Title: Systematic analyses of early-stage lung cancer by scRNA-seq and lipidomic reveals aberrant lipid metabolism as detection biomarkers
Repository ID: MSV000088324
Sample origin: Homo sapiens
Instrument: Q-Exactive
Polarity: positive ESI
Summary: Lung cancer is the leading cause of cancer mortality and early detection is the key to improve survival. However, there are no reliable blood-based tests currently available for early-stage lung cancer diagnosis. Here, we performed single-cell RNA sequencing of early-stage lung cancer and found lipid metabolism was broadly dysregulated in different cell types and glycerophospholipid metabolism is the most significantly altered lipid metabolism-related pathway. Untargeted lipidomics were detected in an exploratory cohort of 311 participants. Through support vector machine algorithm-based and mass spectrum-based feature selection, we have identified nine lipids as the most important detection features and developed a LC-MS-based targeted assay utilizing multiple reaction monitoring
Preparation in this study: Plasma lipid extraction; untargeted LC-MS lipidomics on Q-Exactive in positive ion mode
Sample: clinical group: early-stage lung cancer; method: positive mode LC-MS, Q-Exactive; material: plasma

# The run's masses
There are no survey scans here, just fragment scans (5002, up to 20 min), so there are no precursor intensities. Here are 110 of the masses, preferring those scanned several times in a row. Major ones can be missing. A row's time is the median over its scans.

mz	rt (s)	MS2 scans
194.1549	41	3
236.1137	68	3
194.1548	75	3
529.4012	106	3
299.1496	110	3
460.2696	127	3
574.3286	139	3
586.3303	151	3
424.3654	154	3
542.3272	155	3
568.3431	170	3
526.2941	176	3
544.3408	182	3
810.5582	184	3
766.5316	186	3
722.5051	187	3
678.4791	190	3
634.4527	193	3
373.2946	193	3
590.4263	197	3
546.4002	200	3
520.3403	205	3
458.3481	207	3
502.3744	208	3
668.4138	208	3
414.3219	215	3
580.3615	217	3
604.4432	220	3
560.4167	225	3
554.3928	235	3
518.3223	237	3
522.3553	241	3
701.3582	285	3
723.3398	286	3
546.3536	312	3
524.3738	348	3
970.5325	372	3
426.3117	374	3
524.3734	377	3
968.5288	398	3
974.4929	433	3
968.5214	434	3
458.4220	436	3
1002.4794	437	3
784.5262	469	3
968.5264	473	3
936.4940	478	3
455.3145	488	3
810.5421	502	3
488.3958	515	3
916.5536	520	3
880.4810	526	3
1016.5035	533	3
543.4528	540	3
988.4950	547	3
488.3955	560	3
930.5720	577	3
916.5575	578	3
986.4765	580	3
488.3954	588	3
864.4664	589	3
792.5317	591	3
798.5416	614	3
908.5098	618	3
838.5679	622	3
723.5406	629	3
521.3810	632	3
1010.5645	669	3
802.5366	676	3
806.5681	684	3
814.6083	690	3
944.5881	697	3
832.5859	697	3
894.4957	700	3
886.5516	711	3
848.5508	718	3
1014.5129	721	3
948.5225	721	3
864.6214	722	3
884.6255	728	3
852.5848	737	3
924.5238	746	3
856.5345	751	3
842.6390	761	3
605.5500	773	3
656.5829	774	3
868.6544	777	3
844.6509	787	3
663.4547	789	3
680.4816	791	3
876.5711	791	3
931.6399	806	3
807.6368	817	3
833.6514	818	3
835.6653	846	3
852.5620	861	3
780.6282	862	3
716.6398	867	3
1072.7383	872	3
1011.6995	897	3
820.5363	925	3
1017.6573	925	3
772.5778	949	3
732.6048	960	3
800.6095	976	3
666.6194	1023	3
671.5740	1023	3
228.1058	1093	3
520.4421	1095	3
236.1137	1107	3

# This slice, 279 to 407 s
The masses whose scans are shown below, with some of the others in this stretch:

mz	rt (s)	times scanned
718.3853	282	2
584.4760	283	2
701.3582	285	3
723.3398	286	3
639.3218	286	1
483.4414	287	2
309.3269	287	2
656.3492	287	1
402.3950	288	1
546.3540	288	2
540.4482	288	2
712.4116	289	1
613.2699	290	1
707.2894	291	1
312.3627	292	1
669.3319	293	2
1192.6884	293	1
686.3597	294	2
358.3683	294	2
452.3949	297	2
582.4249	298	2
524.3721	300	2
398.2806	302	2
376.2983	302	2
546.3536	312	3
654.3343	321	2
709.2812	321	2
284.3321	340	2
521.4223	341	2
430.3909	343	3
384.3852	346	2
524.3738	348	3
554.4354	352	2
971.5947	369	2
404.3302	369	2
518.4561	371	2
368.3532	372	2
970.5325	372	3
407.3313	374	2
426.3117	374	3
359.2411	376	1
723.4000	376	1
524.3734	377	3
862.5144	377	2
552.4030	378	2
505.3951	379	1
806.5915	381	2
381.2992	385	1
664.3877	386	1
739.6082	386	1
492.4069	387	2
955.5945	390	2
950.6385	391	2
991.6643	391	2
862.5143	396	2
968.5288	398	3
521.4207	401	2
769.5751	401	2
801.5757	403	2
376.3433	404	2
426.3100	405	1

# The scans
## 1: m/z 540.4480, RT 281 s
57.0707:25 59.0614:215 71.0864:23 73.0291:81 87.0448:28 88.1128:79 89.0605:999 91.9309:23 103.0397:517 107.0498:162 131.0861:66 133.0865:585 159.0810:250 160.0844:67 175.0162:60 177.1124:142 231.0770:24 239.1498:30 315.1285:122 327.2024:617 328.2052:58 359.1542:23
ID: [M+NH4]+ of C28H58O8; a weak lead is CCCCCCCCCCCCCCOCCOCCOCCOCCOCCOCCOCCO or something close to it. Confidence 0.56. Class: Organooxygen compounds.

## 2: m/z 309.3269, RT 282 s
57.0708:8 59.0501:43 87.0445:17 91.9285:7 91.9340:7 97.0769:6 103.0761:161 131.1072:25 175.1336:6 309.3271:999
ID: Low-mass fragments fit 87.0445 C4H7O2+, 59.0501 C3H7O+, 57.0708 C4H9+.

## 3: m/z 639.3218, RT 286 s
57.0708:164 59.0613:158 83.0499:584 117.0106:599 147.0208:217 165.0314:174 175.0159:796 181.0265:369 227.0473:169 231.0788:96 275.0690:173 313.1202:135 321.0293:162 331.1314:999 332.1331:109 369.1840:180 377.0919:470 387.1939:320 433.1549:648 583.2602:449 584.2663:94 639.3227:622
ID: Neutral losses: C4H8 to 583.2602. Low-mass fragments fit 59.0613 C2H7N2+, 57.0708 C4H9+.

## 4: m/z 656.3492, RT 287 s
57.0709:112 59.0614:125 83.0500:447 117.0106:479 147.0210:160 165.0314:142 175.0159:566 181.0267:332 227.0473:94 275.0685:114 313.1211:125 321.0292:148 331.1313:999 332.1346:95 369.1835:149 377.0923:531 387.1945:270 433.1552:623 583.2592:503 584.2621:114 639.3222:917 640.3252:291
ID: Tentative formulas, best first: C42H46N3O4+, score 0.19. Neutral losses: NH3 to 639.3222. Low-mass fragments fit 59.0614 C2H7N2+, 57.0709 C4H9+.

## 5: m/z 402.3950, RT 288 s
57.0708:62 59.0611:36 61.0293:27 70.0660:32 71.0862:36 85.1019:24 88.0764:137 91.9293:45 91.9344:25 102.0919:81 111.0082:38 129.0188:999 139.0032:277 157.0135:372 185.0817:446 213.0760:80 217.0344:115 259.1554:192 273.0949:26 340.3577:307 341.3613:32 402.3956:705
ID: Low-mass fragments fit 88.0764 C4H10NO+, 57.0708 C4H9+.

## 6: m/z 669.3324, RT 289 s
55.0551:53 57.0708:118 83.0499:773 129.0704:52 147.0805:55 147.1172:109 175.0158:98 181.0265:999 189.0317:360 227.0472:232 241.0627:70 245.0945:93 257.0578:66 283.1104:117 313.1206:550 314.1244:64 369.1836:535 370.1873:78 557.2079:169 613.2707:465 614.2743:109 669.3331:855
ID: Ion C34H55O9P2+, likely [M+H]+ of C34H54O9P2; structure open. Confidence 0.85.
Structure candidates for C34H54O9P2 [M+H]+, most likely first:
- COP(=O)(OCC1(CO)COP(=O)(Oc2ccc(C(C)(C)C)cc2C(C)(C)C)OC1)Oc1ccc(C(C)(C)C)cc1C(C)(C)C (in silico) 0.19
- something else 0.81

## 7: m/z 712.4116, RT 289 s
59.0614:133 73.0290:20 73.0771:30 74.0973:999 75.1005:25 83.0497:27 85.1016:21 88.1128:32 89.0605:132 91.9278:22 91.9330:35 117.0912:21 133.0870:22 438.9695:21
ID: Low-mass fragments fit 89.0605 C4H9O2+, 74.0973 C4H12N+, 59.0614 C2H7N2+.

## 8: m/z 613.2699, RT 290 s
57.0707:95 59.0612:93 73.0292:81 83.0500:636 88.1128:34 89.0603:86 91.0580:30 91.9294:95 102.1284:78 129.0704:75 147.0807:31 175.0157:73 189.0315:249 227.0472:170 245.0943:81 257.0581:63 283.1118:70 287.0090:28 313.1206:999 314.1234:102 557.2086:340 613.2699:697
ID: Neutral losses: C4H8 to 557.2086. Low-mass fragments fit 102.1284 C6H16N+, 89.0603 C4H9O2+, 73.0292 C3H5O2+, 59.0612 C2H7N2+, 57.0707 C4H9+.

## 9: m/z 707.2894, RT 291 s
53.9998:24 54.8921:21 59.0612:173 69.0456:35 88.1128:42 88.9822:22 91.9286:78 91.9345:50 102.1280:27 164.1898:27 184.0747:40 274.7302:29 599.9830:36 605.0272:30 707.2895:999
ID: Comes out with scan 6, and the two masses fit one molecule, C34H54O9P2, as [M+H]+ there and [M+K]+ here. That would make the ion C34H54KO9P2+.

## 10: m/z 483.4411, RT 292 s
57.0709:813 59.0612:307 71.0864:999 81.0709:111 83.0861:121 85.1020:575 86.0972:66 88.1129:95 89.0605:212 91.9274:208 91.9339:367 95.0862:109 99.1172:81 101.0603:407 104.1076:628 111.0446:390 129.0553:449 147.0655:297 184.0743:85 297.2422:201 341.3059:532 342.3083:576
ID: Best ion formula, uncertain: C30H59O4+. This scan alone may not settle the call. Confidence 0.73.

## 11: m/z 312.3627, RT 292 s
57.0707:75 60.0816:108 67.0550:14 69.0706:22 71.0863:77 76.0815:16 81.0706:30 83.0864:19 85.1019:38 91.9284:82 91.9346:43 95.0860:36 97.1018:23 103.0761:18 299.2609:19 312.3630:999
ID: [M]+ of C21H46N; a weak lead is trimethyl(octadecyl)azanium, CCCCCCCCCCCCCCCCCC[N+](C)(C)C or something close to it. Confidence 0.66.

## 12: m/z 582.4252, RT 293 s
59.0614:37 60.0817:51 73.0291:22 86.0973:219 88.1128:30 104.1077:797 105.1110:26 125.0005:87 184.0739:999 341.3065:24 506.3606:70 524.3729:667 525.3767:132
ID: Low-mass fragments fit 104.1077 C5H14NO+, 86.0973 C5H12N+, 60.0817 C3H10N+.

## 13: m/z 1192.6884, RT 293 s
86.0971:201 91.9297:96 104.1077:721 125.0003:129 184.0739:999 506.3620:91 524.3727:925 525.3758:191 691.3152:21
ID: Low-mass fragments fit 104.1077 C5H14NO+, 86.0971 C5H12N+.

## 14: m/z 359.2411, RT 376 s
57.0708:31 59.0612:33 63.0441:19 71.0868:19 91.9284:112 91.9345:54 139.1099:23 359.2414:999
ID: Ion formula C17H36NaO6+; adduct and structure open. This ion alone may not settle the call.

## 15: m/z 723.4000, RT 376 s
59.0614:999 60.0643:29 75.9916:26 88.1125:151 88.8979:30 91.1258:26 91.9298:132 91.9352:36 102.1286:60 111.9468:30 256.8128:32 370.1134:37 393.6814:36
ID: Low-mass fragments fit 102.1286 C6H16N+, 88.1125 C5H14N+, 59.0614 C2H7N2+.

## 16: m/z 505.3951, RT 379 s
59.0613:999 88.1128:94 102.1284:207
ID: Low-mass fragments fit 102.1284 C6H16N+, 88.1128 C5H14N+, 59.0613 C2H7N2+.

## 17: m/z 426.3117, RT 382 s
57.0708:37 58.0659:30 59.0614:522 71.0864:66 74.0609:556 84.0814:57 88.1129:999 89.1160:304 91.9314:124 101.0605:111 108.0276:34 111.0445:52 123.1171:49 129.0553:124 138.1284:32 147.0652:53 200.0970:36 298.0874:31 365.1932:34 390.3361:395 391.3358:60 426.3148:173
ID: Tentative formulas, best first: C26H40N3O2+, score 0.18. Neutral losses: HCl to 390.3361. Low-mass fragments fit 88.1129 C5H14N+, 84.0814 C5H10N+, 74.0609 C3H8NO+, 71.0864 C5H11+, 59.0614 C2H7N2+.

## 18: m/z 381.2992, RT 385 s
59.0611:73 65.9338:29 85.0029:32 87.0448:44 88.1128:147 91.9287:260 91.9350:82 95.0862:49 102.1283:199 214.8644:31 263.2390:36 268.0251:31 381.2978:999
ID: Best ion formula, uncertain: C21H42NaO4+. This scan alone may not settle the call.

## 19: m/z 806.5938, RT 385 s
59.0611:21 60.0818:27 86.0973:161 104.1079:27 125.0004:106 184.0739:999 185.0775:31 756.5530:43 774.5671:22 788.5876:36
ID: Tentatively the lipid PC 35:1;O2 (C43H84NO10P, [M+H]+). Confidence 0.57.

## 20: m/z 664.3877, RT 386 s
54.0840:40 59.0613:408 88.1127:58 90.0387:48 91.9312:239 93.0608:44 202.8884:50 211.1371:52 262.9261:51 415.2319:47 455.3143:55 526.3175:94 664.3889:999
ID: Low-mass fragments fit 88.1127 C5H14N+, 59.0613 C2H7N2+.

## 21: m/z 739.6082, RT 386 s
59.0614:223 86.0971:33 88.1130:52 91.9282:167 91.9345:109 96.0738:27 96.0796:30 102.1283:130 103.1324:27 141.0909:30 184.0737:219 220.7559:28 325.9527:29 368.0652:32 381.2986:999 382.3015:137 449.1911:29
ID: Best ion formula, uncertain: C42H84NaO8+. Confidence 0.88.

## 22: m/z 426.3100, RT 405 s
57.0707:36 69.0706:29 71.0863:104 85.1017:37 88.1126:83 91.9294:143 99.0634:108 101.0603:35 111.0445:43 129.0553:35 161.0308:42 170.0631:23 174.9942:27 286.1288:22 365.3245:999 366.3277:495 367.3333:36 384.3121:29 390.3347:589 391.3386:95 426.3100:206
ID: Neutral losses: HCl to 390.3347. Low-mass fragments fit 88.1126 C5H14N+, 71.0863 C5H11+.

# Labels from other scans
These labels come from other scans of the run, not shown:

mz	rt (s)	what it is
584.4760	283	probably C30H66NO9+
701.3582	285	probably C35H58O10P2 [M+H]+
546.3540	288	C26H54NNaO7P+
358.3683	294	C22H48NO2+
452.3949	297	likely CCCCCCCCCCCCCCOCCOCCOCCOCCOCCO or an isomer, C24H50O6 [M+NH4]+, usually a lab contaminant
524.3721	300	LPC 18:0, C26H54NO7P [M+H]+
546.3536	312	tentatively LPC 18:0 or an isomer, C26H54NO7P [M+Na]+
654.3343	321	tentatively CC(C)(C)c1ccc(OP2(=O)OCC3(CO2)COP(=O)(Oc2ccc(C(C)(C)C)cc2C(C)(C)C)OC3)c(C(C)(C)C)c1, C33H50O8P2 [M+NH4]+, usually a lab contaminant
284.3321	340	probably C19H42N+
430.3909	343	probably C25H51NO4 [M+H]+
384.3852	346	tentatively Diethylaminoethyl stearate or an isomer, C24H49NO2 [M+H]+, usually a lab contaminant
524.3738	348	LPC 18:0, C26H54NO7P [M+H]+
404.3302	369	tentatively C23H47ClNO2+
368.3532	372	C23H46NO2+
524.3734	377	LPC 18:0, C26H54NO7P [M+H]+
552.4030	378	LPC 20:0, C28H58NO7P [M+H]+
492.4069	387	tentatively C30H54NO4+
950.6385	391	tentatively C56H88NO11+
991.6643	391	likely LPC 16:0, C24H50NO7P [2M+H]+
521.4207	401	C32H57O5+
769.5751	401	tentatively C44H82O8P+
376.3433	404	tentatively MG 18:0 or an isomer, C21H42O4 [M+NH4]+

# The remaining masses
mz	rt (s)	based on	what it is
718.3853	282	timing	probably [M+NH4]+ of the molecule that gives 701.3582 (C35H58O10P2)
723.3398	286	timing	probably [M+Na]+ of the molecule that gives 701.3582 (C35H58O10P2)
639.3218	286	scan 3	no label
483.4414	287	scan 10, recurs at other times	tentatively C30H59O4+ (perhaps background, or a peak's tail)
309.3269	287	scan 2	no label
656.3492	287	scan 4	no label
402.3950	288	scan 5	no label
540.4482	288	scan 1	tentatively CCCCCCCCCCCCCCOCCOCCOCCOCCOCCOCCOCCO or an isomer, C28H58O8 [M+NH4]+, usually a lab contaminant
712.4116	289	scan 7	no label
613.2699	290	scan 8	no label
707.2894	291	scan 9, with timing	probably [M+K]+ of the molecule that gives 669.3319 (C34H54O9P2)
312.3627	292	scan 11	tentatively trimethyl(octadecyl)azanium or an isomer, C21H46N [M]+, usually a lab contaminant
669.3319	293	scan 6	probably C34H54O9P2 [M+H]+
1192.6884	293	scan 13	no label
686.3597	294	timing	probably [M+NH4]+ of the molecule that gives 669.3319 (C34H54O9P2)
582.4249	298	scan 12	no label
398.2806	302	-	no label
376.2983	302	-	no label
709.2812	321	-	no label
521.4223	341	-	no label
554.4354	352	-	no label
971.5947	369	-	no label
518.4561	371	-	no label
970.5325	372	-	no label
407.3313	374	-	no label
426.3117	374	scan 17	no label
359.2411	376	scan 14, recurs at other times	probably C17H36NaO6+ (perhaps background, or a peak's tail)
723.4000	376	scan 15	no label
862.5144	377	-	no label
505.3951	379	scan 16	no label
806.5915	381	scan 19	tentatively PC 35:1;O2, C43H84NO10P [M+H]+
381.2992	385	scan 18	tentatively C21H42NaO4+
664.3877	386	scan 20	no label
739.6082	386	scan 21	tentatively C42H84NaO8+
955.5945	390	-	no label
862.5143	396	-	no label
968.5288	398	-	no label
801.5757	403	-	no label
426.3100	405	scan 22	no label

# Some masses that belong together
- At 285 s, 3 masses probably come from one molecule, C35H58O10P2: 701.3582 [M+H]+, 723.3398 [M+Na]+ and 718.3853 [M+NH4]+.
- At 293 s, 3 masses probably come from one molecule, C34H54O9P2: 669.3319 [M+H]+, 686.3597 [M+NH4]+ and 707.2894 [M+K]+.